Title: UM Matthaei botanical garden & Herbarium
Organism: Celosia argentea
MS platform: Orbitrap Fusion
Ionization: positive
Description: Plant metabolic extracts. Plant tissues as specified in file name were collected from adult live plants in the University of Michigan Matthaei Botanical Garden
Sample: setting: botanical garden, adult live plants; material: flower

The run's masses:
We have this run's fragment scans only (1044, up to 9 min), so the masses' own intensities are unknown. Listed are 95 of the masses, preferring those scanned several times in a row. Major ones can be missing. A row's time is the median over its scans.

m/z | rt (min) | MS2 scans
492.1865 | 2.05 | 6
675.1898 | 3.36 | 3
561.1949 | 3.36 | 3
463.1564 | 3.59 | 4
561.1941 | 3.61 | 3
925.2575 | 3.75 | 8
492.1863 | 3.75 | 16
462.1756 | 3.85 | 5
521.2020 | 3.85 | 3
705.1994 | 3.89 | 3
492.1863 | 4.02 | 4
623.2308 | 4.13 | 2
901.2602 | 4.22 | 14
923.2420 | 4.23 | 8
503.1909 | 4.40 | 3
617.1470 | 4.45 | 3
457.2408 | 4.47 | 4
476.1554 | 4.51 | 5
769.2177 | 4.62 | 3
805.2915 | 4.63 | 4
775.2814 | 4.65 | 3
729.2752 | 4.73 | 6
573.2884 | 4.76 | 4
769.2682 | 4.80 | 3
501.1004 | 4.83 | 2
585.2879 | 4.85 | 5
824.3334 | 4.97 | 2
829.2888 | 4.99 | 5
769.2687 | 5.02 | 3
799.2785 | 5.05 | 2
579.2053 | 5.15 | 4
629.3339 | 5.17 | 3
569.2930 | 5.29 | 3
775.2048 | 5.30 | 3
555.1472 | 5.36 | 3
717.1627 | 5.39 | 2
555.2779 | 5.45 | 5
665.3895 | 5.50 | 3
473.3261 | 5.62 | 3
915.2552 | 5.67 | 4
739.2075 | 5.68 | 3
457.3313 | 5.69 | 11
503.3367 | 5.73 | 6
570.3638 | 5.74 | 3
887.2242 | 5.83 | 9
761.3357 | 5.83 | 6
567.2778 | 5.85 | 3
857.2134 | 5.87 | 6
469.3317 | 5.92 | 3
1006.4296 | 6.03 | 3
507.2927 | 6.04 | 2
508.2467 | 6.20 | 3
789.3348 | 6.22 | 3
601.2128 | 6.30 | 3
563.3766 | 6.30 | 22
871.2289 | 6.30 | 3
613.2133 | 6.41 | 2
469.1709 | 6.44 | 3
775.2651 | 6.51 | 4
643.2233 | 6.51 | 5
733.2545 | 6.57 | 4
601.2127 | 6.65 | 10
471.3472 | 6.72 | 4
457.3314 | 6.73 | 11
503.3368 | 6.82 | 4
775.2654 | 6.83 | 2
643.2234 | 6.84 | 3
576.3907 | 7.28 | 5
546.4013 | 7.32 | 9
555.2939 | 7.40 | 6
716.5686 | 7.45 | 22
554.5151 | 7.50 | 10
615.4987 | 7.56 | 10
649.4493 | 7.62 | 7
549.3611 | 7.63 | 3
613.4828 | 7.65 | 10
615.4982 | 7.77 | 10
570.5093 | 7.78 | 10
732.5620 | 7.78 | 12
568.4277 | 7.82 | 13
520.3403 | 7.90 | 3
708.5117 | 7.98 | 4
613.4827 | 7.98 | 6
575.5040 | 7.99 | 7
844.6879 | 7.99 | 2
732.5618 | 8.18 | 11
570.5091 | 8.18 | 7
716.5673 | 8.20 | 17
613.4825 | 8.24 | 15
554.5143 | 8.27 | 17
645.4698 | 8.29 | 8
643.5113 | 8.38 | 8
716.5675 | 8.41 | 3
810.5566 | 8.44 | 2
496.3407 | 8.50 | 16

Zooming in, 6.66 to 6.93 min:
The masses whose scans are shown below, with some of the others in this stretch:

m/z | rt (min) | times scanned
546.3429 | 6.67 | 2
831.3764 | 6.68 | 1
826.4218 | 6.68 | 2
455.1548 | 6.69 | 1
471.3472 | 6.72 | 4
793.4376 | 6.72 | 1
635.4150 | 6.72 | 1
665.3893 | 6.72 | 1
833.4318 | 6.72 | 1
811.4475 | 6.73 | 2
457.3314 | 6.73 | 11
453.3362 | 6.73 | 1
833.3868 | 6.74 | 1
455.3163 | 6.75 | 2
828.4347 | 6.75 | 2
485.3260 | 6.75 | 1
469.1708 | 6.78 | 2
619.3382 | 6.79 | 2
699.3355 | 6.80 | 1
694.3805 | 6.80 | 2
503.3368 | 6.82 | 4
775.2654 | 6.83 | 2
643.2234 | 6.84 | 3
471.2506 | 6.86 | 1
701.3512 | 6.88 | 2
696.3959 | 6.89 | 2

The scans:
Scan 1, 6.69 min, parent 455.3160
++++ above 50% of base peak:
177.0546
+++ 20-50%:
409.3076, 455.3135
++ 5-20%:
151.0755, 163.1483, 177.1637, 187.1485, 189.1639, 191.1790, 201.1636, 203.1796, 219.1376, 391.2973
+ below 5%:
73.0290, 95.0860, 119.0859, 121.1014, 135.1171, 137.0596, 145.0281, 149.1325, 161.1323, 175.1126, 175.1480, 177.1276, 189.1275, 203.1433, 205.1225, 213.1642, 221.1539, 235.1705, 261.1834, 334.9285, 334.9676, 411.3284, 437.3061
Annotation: Composition C29H43O4+; not identified further. Possibly formed in the source. (p = 0.95).
Peak assignments: 73.0290 = C3H5O2+; 95.0860 = C7H11+; 137.0596 = C8H9O2+; 149.1325 = C11H17+; 151.0755 = C9H11O2+; 163.1483 = C12H19+; 175.1480 = C13H19+; 177.0546 = C10H9O3+; 177.1637 = C13H21+; 187.1485 = C14H19+; 189.1275 = C13H17O+; 189.1639 = C14H21+; 191.1790 = C14H23+; 201.1636 = C15H21+; 203.1796 = C15H23+; 205.1225 = C13H17O2+; 219.1376 = C14H19O2+; 221.1539 = C14H21O2+; 437.3061 = C29H41O3+ (H2O lost); 455.3135 = C29H43O4+ (precursor)

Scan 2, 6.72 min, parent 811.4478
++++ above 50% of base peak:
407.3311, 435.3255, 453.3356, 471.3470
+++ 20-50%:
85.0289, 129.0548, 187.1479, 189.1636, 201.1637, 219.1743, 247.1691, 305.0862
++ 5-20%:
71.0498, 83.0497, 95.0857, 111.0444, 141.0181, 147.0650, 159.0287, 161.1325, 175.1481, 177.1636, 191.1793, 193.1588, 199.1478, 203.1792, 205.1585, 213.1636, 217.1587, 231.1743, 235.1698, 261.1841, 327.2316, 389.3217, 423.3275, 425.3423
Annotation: C42H67O15+; most likely C42H66O15 as [M+H]+. No structure assigned. (p = 0.99). Class: Prenol lipids.
Peak assignments: 71.0498 = C4H7O+; 83.0497 = C5H7O+; 85.0289 = C4H5O2+; 95.0857 = C7H11+; 111.0444 = C6H7O2+; 129.0548 = C6H9O3+; 141.0181 = C6H5O4+; 147.0650 = C6H11O4+; 159.0287 = C6H7O5+; 161.1325 = C12H17+; 175.1481 = C13H19+; 177.1636 = C13H21+; 187.1479 = C14H19+; 189.1636 = C14H21+; 191.1793 = C14H23+; 193.1588 = C13H21O+; 199.1478 = C15H19+; 201.1637 = C15H21+; 203.1792 = C15H23+; 205.1585 = C14H21O+; 213.1636 = C16H21+; 217.1587 = C15H21O+; 219.1743 = C15H23O+; 231.1743 = C16H23O+; 235.1698 = C15H23O2+; 247.1691 = C16H23O2+; 261.1841 = C17H25O2+; 305.0862 = C12H17O9+; 327.2316 = C22H31O2+; 389.3217 = C29H41+; 407.3311 = C29H43O+; 423.3275 = C29H43O2+; 425.3423 = C29H45O2+; 435.3255 = C30H43O2+; 453.3356 = C30H45O3+; 471.3470 = C30H47O4+

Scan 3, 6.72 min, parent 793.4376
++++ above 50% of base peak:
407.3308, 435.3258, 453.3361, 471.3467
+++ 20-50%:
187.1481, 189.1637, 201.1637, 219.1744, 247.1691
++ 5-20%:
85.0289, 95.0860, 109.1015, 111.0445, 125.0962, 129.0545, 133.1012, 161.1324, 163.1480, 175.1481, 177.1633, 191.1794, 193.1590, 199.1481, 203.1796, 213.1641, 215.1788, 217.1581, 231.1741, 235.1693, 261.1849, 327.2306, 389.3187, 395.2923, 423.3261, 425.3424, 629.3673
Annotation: Appears at about the same time as scan 2, and together they fit one molecule, C42H66O15, as [M+H]+ there and [M+H-H2O]+ here. That would make the ion C42H65O14+.
Peak assignments: 85.0289 = C4H5O2+; 95.0860 = C7H11+; 109.1015 = C8H13+; 111.0445 = C6H7O2+; 125.0962 = C8H13O+; 129.0545 = C6H9O3+; 133.1012 = C10H13+; 161.1324 = C12H17+; 163.1480 = C12H19+; 175.1481 = C13H19+; 177.1633 = C13H21+; 187.1481 = C14H19+; 189.1637 = C14H21+; 191.1794 = C14H23+; 193.1590 = C13H21O+; 199.1481 = C15H19+; 201.1637 = C15H21+; 203.1796 = C15H23+; 213.1641 = C16H21+; 215.1788 = C16H23+; 217.1581 = C15H21O+; 219.1744 = C15H23O+; 231.1741 = C16H23O+; 235.1693 = C15H23O2+; 247.1691 = C16H23O2+; 261.1849 = C17H25O2+; 407.3308 = C29H43O+; 423.3261 = C29H43O2+; 425.3424 = C29H45O2+; 435.3258 = C30H43O2+; 453.3361 = C30H45O3+; 471.3467 = C30H47O4+; 629.3673 = C36H53O9+

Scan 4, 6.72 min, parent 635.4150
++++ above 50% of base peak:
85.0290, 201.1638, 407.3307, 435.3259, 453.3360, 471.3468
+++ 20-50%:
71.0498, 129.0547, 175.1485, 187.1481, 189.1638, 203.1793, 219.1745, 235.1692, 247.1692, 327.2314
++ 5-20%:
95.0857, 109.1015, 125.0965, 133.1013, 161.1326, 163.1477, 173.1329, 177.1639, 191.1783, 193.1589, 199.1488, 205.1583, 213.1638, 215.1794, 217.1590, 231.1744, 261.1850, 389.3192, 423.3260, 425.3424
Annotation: C36H59O9+; most likely C36H58O9 as [M+H]+. No structure assigned. (p = 0.97). Class: Prenol lipids.
Candidates for C36H58O9 [M+H]+, with the chance of each: CC1OC(OC2C(O)CC3(C)C(CCC4(C)C3CC=C3C5CC(C)(C)CCC5(C(=O)O)CCC34C)C2(C)CO)C(O)C(O)C1O (in silico) (0.11); none of these (0.89)
Peak assignments: 71.0498 = C4H7O+; 85.0290 = C4H5O2+; 95.0857 = C7H11+; 109.1015 = C8H13+; 125.0965 = C8H13O+; 129.0547 = C6H9O3+; 133.1013 = C10H13+; 161.1326 = C12H17+; 163.1477 = C12H19+; 173.1329 = C13H17+; 175.1485 = C13H19+; 177.1639 = C13H21+; 187.1481 = C14H19+; 189.1638 = C14H21+; 193.1589 = C13H21O+; 199.1488 = C15H19+; 201.1638 = C15H21+; 203.1793 = C15H23+; 205.1583 = C14H21O+; 213.1638 = C16H21+; 215.1794 = C16H23+; 217.1590 = C15H21O+; 219.1745 = C15H23O+; 231.1744 = C16H23O+; 235.1692 = C15H23O2+; 247.1692 = C16H23O2+; 261.1850 = C17H25O2+; 327.2314 = C22H31O2+; 407.3307 = C29H43O+; 423.3260 = C29H43O2+; 425.3424 = C29H45O2+; 453.3360 = C30H45O3+; 471.3468 = C30H47O4+

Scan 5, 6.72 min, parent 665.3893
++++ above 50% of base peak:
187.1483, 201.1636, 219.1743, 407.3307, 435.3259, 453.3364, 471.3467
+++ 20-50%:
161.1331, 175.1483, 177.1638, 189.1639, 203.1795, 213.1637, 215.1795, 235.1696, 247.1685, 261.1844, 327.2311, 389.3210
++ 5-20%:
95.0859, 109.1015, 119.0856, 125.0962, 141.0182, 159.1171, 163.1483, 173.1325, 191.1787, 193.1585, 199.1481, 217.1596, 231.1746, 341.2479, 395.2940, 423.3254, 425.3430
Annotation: Tentatively CC1(C)CCC2(C(=O)O)CCC3(C)C(=CCC4C5(C)CC(O)C(OC6OC(C(=O)O)C(O)C(O)C6O)C(C)(CO)C5CCC43C)C2C1 or a related isomer (C36H56O11, [M+H]+). (p = 0.52).
Peak assignments: 95.0859 = C7H11+; 109.1015 = C8H13+; 119.0856 = C9H11+; 125.0962 = C8H13O+; 141.0182 = C6H5O4+; 159.1171 = C12H15+; 161.1331 = C12H17+; 163.1483 = C12H19+; 173.1325 = C13H17+; 175.1483 = C13H19+; 177.1638 = C13H21+; 187.1483 = C14H19+; 189.1639 = C14H21+; 191.1787 = C14H23+; 193.1585 = C13H21O+; 199.1481 = C15H19+; 201.1636 = C15H21+; 203.1795 = C15H23+; 213.1637 = C16H21+; 215.1795 = C16H23+; 217.1596 = C15H21O+; 219.1743 = C15H23O+; 231.1746 = C16H23O+; 235.1696 = C15H23O2+; 247.1685 = C16H23O2+; 261.1844 = C17H25O2+; 327.2311 = C22H31O2+; 341.2479 = C23H33O2+; 389.3210 = C29H41+; 395.2940 = C27H39O2+; 407.3307 = C29H43O+; 423.3254 = C29H43O2+; 425.3430 = C29H45O2+; 435.3259 = C30H43O2+; 453.3364 = C30H45O3+; 471.3467 = C30H47O4+

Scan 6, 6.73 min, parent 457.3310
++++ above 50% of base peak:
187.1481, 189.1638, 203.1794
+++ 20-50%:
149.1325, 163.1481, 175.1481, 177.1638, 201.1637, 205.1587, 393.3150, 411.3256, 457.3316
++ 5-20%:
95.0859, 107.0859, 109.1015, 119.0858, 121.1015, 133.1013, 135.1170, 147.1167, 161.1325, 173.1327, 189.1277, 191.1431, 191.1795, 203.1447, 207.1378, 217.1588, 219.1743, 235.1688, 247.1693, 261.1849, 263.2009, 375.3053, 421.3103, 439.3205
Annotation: Level 3: related to the [M+H]+ ion of Maslinic acid, CC1(C)CCC2(C(=O)O)CCC3(C)C(=CCC4C5(C)CC(O)C(O)C(C)(C)C5CCC43C)C2C1, with -CH4 (-16.0313 Da). Ion C29H45O4+, neutral C29H44O4. The link is tentative.
Peak assignments: 95.0859 = C7H11+; 107.0859 = C8H11+; 109.1015 = C8H13+; 119.0858 = C9H11+; 121.1015 = C9H13+; 133.1013 = C10H13+; 135.1170 = C10H15+; 147.1167 = C11H15+; 149.1325 = C11H17+; 161.1325 = C12H17+; 163.1481 = C12H19+; 173.1327 = C13H17+; 175.1481 = C13H19+; 177.1638 = C13H21+; 187.1481 = C14H19+; 189.1277 = C13H17O+; 189.1638 = C14H21+; 191.1431 = C13H19O+; 191.1795 = C14H23+; 201.1637 = C15H21+; 203.1794 = C15H23+; 205.1587 = C14H21O+; 219.1743 = C15H23O+; 375.3053 = C28H39+; 393.3150 = C28H41O+ (CH2O2 + H2O lost); 411.3256 = C28H43O2+ (CH2O2 lost); 421.3103 = C29H41O2+ (2 H2O lost); 457.3316 = C29H45O4+ (precursor)

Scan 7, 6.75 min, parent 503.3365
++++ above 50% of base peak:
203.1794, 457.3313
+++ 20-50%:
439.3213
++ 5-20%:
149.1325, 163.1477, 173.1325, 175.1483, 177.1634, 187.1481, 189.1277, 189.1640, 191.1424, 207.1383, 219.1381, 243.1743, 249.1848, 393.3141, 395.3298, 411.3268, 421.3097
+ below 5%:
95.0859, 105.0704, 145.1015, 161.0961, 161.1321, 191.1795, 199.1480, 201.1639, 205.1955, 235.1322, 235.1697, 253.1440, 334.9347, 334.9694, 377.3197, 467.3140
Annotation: Composition C30H47O6+; not identified further. (p = 1.00).
Peak assignments: 95.0859 = C7H11+; 149.1325 = C11H17+; 161.0961 = C11H13O+; 163.1477 = C12H19+; 173.1325 = C13H17+; 175.1483 = C13H19+; 177.1634 = C13H21+; 187.1481 = C14H19+; 189.1277 = C13H17O+; 189.1640 = C14H21+; 191.1424 = C13H19O+; 199.1480 = C15H19+; 201.1639 = C15H21+; 203.1794 = C15H23+; 205.1955 = C15H25+; 207.1383 = C13H19O2+; 219.1381 = C14H19O2+; 235.1322 = C14H19O3+; 243.1743 = C17H23O+; 249.1848 = C16H25O2+; 377.3197 = C28H41+; 393.3141 = C28H41O+; 395.3298 = C28H43O+; 411.3268 = C28H43O2+ (C2H4O4 lost); 421.3097 = C29H41O2+; 439.3213 = C29H43O3+ (CH2O2 + H2O lost); 457.3313 = C29H45O4+ (CH2O2 lost)

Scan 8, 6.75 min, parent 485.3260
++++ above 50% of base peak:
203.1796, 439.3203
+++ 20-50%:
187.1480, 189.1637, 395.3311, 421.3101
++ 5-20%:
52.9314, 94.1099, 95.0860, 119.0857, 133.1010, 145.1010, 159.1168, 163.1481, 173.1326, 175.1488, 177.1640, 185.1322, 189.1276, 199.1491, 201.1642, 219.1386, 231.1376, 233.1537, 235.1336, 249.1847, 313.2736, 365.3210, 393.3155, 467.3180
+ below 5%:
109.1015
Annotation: Composition C30H45O5+; not identified further. (p = 1.00).
Peak assignments: 95.0860 = C7H11+; 109.1015 = C8H13+; 119.0857 = C9H11+; 133.1010 = C10H13+; 145.1010 = C11H13+; 159.1168 = C12H15+; 163.1481 = C12H19+; 173.1326 = C13H17+; 175.1488 = C13H19+; 177.1640 = C13H21+; 185.1322 = C14H17+; 187.1480 = C14H19+; 189.1276 = C13H17O+; 189.1637 = C14H21+; 199.1491 = C15H19+; 201.1642 = C15H21+; 203.1796 = C15H23+; 219.1386 = C14H19O2+; 231.1376 = C15H19O2+; 233.1537 = C15H21O2+; 235.1336 = C14H19O3+; 249.1847 = C16H25O2+; 313.2736 = C19H37O3+; 365.3210 = C27H41+; 393.3155 = C28H41O+ (C2H4O4 lost); 395.3311 = C28H43O+ (C2H2O4 lost); 421.3101 = C29H41O2+ (CH2O2 + H2O lost); 439.3203 = C29H43O3+ (CH2O2 lost)

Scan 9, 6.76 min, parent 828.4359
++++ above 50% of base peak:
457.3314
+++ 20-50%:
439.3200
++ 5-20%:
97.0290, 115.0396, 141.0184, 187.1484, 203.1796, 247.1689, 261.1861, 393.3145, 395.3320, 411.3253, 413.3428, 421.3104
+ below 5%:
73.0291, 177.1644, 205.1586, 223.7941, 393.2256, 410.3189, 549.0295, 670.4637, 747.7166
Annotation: Low-mass fragments fit 141.0184 C6H5O4+, 115.0396 C5H7O3+, 97.0290 C5H5O2+.

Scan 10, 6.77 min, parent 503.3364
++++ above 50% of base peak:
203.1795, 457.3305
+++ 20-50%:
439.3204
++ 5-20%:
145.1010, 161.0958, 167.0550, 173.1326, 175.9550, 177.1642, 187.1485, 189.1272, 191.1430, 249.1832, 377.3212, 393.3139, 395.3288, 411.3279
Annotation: Likely Medicagenic acid, CC1(C)CCC2(C(=O)O)CCC3(C)C(=CCC4C5(C)CC(O)C(O)C(C)(C(=O)O)C5CCC43C)C2C1 or a close isomer (C30H46O6, [M+H]+). (p = 0.80).
Candidates for C30H46O6 [M+H]+, with the chance of each: Medicagenic acid, CC1(C)CCC2(C(=O)O)CCC3(C)C(=CCC4C5(C)CC(O)C(O)C(C)(C(=O)O)C5CCC43C)C2C1 (0.30); none of these (0.70)
Peak assignments: 145.1010 = C11H13+; 161.0958 = C11H13O+; 167.0550 = C5H11O6+; 173.1326 = C13H17+; 177.1642 = C13H21+; 187.1485 = C14H19+; 189.1272 = C13H17O+; 191.1430 = C13H19O+; 203.1795 = C15H23+; 377.3212 = C28H41+; 439.3204 = C29H43O3+ (CH2O2 + H2O lost); 457.3305 = C29H45O4+ (CH2O2 lost)

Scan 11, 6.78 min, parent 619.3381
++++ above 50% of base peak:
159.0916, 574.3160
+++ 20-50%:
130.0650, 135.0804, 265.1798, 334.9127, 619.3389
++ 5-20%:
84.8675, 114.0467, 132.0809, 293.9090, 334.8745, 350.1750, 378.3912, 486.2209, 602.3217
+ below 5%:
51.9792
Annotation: Candidate ion formulas, none certain: C36H47N2O7+, score 0.29. Losses from the precursor: CH3NO to 574.3160. Low-mass fragments fit 159.0916 C10H11N2+, 135.0804 C9H11O+, 132.0809 C9H10N+, 130.0650 C9H8N+. Often a marker: 159.0916 (tryptophan immonium), 130.0650 (indole methylene); isomers are possible.

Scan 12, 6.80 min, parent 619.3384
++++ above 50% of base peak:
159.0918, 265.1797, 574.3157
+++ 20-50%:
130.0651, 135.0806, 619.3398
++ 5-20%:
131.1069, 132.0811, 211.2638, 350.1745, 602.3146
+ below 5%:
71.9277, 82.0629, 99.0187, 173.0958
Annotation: Candidate ion formulas, none certain: C36H47N2O7+, score 0.54. Under C36H47N2O7+: fragments: 574.3157 C35H44NO6+, 350.1745 C22H24NO3+, 265.1797 C16H25O3+, 173.0958 C12H13O+, 159.0918 C10H11N2+, 135.0806 C9H11O+, 132.0811 C9H10N+, 131.1069 C7H15O2+, 130.0651 C9H8N+.

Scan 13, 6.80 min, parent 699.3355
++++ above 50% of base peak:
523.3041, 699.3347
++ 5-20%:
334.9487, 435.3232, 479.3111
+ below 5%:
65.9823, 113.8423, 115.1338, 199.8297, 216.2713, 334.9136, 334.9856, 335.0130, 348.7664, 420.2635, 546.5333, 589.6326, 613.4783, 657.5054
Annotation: Best ion formula, uncertain: C36H52NaO12+. (p = 0.84).
Peak assignments: 435.3232 = C28H44NaO2+; 523.3041 = C30H44NaO6+; 699.3347 = C36H52NaO12+ (precursor)

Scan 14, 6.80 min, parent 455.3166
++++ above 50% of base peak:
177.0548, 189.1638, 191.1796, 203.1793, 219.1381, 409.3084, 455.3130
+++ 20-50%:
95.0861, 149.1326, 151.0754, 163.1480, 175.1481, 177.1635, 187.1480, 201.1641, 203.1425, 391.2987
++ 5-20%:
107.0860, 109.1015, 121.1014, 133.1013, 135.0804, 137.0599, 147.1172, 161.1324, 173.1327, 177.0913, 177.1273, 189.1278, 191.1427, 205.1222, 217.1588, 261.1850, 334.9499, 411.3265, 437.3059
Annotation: Losses from the precursor: H2O to 437.3059, CO2 to 411.3265. Low-mass fragments fit 173.1327 C13H17+, 163.1480 C12H19+, 161.1324 C12H17+, 149.1326 C11H17+, 147.1172 C11H15+, 137.0599 C8H9O2+, 135.0804 C9H11O+, 133.1013 C10H13+, 121.1014 C9H13+, 109.1015 C8H13+, 107.0860 C8H11+, 95.0861 C7H11+.

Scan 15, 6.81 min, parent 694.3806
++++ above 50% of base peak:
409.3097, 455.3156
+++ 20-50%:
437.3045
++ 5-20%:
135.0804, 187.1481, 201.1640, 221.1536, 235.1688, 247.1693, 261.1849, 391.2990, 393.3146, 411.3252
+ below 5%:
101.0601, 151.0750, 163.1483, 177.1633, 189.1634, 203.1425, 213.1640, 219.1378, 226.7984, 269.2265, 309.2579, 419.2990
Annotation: C36H56NO12+; most likely C36H52O12 as [M+NH4]+. No structure assigned. (p = 0.99).
Peak assignments: 135.0804 = C9H11O+; 187.1481 = C14H19+; 201.1640 = C15H21+; 221.1536 = C14H21O2+; 235.1688 = C15H23O2+; 247.1693 = C16H23O2+; 261.1849 = C17H25O2+; 391.2990 = C28H39O+; 393.3146 = C28H41O+; 409.3097 = C28H41O2+; 411.3252 = C28H43O2+; 437.3045 = C29H41O3+; 455.3156 = C29H43O4+

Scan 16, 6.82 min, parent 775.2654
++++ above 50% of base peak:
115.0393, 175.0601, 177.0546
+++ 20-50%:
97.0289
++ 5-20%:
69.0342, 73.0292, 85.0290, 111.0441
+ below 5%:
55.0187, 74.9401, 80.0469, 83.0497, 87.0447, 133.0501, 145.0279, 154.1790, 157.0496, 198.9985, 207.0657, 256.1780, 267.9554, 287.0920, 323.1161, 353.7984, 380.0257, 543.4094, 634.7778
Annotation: Best ion formula, uncertain: C34H47O20+. (p = 0.65).
Peak assignments: 69.0342 = C4H5O+; 73.0292 = C3H5O2+; 83.0497 = C5H7O+; 85.0290 = C4H5O2+; 97.0289 = C5H5O2+; 111.0441 = C6H7O2+; 115.0393 = C5H7O3+; 175.0601 = C7H11O5+; 177.0546 = C10H9O3+

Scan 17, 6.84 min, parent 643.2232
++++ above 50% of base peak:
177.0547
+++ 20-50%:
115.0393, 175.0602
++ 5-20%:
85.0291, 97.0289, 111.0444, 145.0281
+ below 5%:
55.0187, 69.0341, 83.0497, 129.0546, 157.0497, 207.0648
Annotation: Composition C29H39O16+; not identified further. (p = 0.93). Class: Cinnamic acids and derivatives.
Peak assignments: 69.0341 = C4H5O+; 85.0291 = C4H5O2+; 97.0289 = C5H5O2+; 111.0444 = C6H7O2+; 115.0393 = C5H7O3+; 145.0281 = C9H5O2+; 175.0602 = C7H11O5+; 177.0547 = C10H9O3+

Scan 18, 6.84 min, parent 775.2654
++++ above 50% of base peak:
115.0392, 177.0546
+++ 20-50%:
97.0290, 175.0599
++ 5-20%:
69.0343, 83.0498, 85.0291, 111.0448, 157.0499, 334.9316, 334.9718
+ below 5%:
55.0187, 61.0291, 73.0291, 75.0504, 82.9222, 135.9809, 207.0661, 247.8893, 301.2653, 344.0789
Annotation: Best ion formula, uncertain: C34H47O20+. (p = 0.65).
Peak assignments: 55.0187 = C3H3O+; 69.0343 = C4H5O+; 73.0291 = C3H5O2+; 83.0498 = C5H7O+; 85.0291 = C4H5O2+; 97.0290 = C5H5O2+; 111.0448 = C6H7O2+; 115.0392 = C5H7O3+; 157.0499 = C7H9O4+; 175.0599 = C7H11O5+; 177.0546 = C10H9O3+

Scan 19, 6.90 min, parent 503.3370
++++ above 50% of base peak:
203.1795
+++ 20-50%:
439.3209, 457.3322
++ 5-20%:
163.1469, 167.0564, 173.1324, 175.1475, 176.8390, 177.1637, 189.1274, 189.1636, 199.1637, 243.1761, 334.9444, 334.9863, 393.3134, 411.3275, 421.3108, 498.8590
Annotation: Likely Medicagenic acid, CC1(C)CCC2(C(=O)O)CCC3(C)C(=CCC4C5(C)CC(O)C(O)C(C)(C(=O)O)C5CCC43C)C2C1 or a close isomer (C30H46O6, [M+H]+). (p = 0.78).
Candidates for C30H46O6 [M+H]+, with the chance of each: Medicagenic acid, CC1(C)CCC2(C(=O)O)CCC3(C)C(=CCC4C5(C)CC(O)C(O)C(C)(C(=O)O)C5CCC43C)C2C1 (0.29); none of these (0.71)
Peak assignments: 173.1324 = C13H17+; 175.1475 = C13H19+; 177.1637 = C13H21+; 189.1274 = C13H17O+; 189.1636 = C14H21+; 203.1795 = C15H23+; 411.3275 = C28H43O2+ (C2H4O4 lost); 421.3108 = C29H41O2+; 439.3209 = C29H43O3+ (CH2O2 + H2O lost); 457.3322 = C29H45O4+ (CH2O2 lost)

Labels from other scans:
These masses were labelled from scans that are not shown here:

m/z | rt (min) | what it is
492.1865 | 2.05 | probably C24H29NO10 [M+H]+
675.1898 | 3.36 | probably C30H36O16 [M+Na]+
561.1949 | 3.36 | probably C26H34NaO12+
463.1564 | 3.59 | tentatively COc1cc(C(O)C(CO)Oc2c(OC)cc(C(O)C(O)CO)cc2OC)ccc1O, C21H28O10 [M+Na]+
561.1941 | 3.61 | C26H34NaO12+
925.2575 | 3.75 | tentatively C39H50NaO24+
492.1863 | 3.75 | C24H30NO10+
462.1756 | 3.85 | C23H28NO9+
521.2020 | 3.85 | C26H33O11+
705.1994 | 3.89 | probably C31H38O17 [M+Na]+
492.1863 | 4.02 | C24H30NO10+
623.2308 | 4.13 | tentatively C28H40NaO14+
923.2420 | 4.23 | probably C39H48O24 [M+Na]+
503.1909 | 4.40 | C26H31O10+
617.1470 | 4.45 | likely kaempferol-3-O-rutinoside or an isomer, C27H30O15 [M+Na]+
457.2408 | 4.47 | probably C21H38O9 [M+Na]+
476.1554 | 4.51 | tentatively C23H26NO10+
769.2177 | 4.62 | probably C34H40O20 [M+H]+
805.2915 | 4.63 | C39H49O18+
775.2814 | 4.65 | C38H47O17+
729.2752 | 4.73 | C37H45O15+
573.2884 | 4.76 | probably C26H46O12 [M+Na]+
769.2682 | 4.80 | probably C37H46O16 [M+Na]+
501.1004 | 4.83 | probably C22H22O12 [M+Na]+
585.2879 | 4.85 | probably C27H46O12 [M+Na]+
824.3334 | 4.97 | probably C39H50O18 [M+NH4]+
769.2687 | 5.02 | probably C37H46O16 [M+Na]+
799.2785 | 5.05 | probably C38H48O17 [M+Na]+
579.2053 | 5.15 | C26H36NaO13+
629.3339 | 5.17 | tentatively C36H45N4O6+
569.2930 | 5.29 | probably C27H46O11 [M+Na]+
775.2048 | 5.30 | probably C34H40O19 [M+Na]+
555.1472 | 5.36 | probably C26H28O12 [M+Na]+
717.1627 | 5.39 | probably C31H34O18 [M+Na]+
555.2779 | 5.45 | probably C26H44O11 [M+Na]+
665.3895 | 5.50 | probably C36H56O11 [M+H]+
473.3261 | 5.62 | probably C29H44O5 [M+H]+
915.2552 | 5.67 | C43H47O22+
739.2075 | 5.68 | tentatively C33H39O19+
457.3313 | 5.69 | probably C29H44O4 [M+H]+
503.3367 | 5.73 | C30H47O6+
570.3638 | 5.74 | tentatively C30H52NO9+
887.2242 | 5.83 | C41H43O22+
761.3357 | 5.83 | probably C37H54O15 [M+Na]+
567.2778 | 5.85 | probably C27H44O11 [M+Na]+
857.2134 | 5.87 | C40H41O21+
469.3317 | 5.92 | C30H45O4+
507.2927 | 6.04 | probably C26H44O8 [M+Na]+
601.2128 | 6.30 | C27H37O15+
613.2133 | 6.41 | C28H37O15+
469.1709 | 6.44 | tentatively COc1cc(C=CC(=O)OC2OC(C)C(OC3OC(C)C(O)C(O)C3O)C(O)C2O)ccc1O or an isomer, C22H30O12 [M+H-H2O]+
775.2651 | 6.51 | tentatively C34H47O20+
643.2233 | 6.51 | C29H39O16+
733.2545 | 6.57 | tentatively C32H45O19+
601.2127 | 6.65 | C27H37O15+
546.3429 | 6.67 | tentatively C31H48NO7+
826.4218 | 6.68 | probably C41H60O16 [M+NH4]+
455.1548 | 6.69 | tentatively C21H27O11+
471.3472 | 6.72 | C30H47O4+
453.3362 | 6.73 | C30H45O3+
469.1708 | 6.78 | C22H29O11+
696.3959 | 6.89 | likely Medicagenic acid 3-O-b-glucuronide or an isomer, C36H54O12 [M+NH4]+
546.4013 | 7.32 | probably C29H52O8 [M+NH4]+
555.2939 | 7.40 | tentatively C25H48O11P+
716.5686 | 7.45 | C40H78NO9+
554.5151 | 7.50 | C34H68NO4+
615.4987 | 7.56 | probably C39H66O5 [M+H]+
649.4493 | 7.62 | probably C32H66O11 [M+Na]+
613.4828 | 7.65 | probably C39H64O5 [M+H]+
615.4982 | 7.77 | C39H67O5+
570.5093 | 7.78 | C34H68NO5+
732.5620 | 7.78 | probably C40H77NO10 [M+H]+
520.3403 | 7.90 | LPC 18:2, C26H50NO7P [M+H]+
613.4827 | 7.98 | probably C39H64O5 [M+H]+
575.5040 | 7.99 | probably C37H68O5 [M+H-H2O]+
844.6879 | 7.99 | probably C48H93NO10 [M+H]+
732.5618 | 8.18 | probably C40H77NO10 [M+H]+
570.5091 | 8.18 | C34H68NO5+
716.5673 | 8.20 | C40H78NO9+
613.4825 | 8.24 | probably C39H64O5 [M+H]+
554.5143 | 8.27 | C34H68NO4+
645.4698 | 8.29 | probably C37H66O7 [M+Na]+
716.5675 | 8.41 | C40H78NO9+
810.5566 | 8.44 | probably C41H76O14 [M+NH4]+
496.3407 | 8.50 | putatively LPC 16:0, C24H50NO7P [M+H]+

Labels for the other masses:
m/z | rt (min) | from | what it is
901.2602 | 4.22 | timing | probably [M+H]+ of the molecule that gives 923.2420 (C39H48O24)
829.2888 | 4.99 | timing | probably [M+Na]+ of the molecule that gives 824.3334 (C39H50O18)
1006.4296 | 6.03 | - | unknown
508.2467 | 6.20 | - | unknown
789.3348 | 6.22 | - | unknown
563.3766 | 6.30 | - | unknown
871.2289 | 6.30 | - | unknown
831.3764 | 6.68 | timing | probably [M+Na]+ of the molecule that gives 826.4218 (C41H60O16)
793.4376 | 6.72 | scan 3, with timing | probably [M+H-H2O]+ of the molecule that gives 811.4475 (C42H66O15)
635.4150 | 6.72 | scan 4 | probably C36H58O9 [M+H]+
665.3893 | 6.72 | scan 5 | tentatively CC1(C)CCC2(C(=O)O)CCC3(C)C(=CCC4C5(C)CC(O)C(OC6OC(C(=O)O)C(O)C(O)C6O)C(C)(CO)C5CCC43C)C2C1 or an isomer, C36H56O11 [M+H]+
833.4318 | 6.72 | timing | probably [M+Na]+ of the molecule that gives 811.4475 (C42H66O15)
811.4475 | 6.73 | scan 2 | probably C42H66O15 [M+H]+
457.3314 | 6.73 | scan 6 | probably C29H44O4 [M+H]+
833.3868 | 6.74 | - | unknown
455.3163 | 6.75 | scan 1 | C29H43O4+
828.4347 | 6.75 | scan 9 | unknown
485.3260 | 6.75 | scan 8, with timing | probably [M+H-H2O]+ of the molecule that gives 503.3368 (likely Medicagenic acid or an isomer)
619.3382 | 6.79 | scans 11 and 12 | unknown
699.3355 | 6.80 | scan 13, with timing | probably [M+Na]+ of the molecule that gives 694.3805 (C36H52O12)
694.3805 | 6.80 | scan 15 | probably C36H52O12 [M+NH4]+
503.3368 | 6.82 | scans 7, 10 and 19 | likely Medicagenic acid or an isomer, C30H46O6 [M+H]+
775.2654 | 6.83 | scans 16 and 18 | tentatively C34H47O20+
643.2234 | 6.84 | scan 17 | C29H39O16+
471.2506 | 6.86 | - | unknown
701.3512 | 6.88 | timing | probably [M+Na]+ of the molecule that gives 696.3959 (likely Medicagenic acid 3-O-b-glucuronide or an isomer)
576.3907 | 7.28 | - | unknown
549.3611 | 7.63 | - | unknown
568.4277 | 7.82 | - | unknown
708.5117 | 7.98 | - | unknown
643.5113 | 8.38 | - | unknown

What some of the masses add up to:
- At 4.23 min, 2 masses probably come from one molecule, C39H48O24: 923.2420 [M+Na]+ and 901.2602 [M+H]+.
- At 4.97 min, 2 masses probably come from one molecule, C39H50O18: 824.3334 [M+NH4]+ and 829.2888 [M+Na]+.
- At 6.68 min, 2 masses probably come from one molecule, C41H60O16: 826.4218 [M+NH4]+ and 831.3764 [M+Na]+.
- At 6.73 min, 3 masses probably come from one molecule, C42H66O15: 811.4475 [M+H]+, 833.4318 [M+Na]+ and 793.4376 [M+H-H2O]+.
- At 6.80 min, 2 masses probably come from one molecule, C36H52O12: 694.3805 [M+NH4]+ and 699.3355 [M+Na]+.
- At 6.82 min, 2 masses probably come from one molecule, likely Medicagenic acid or an isomer (C30H46O6): 503.3368 [M+H]+ and 485.3260 [M+H-H2O]+.
- At 6.89 min, 2 masses probably come from one molecule, likely Medicagenic acid 3-O-b-glucuronide or an isomer (C36H54O12): 696.3959 [M+NH4]+ and 701.3512 [M+Na]+.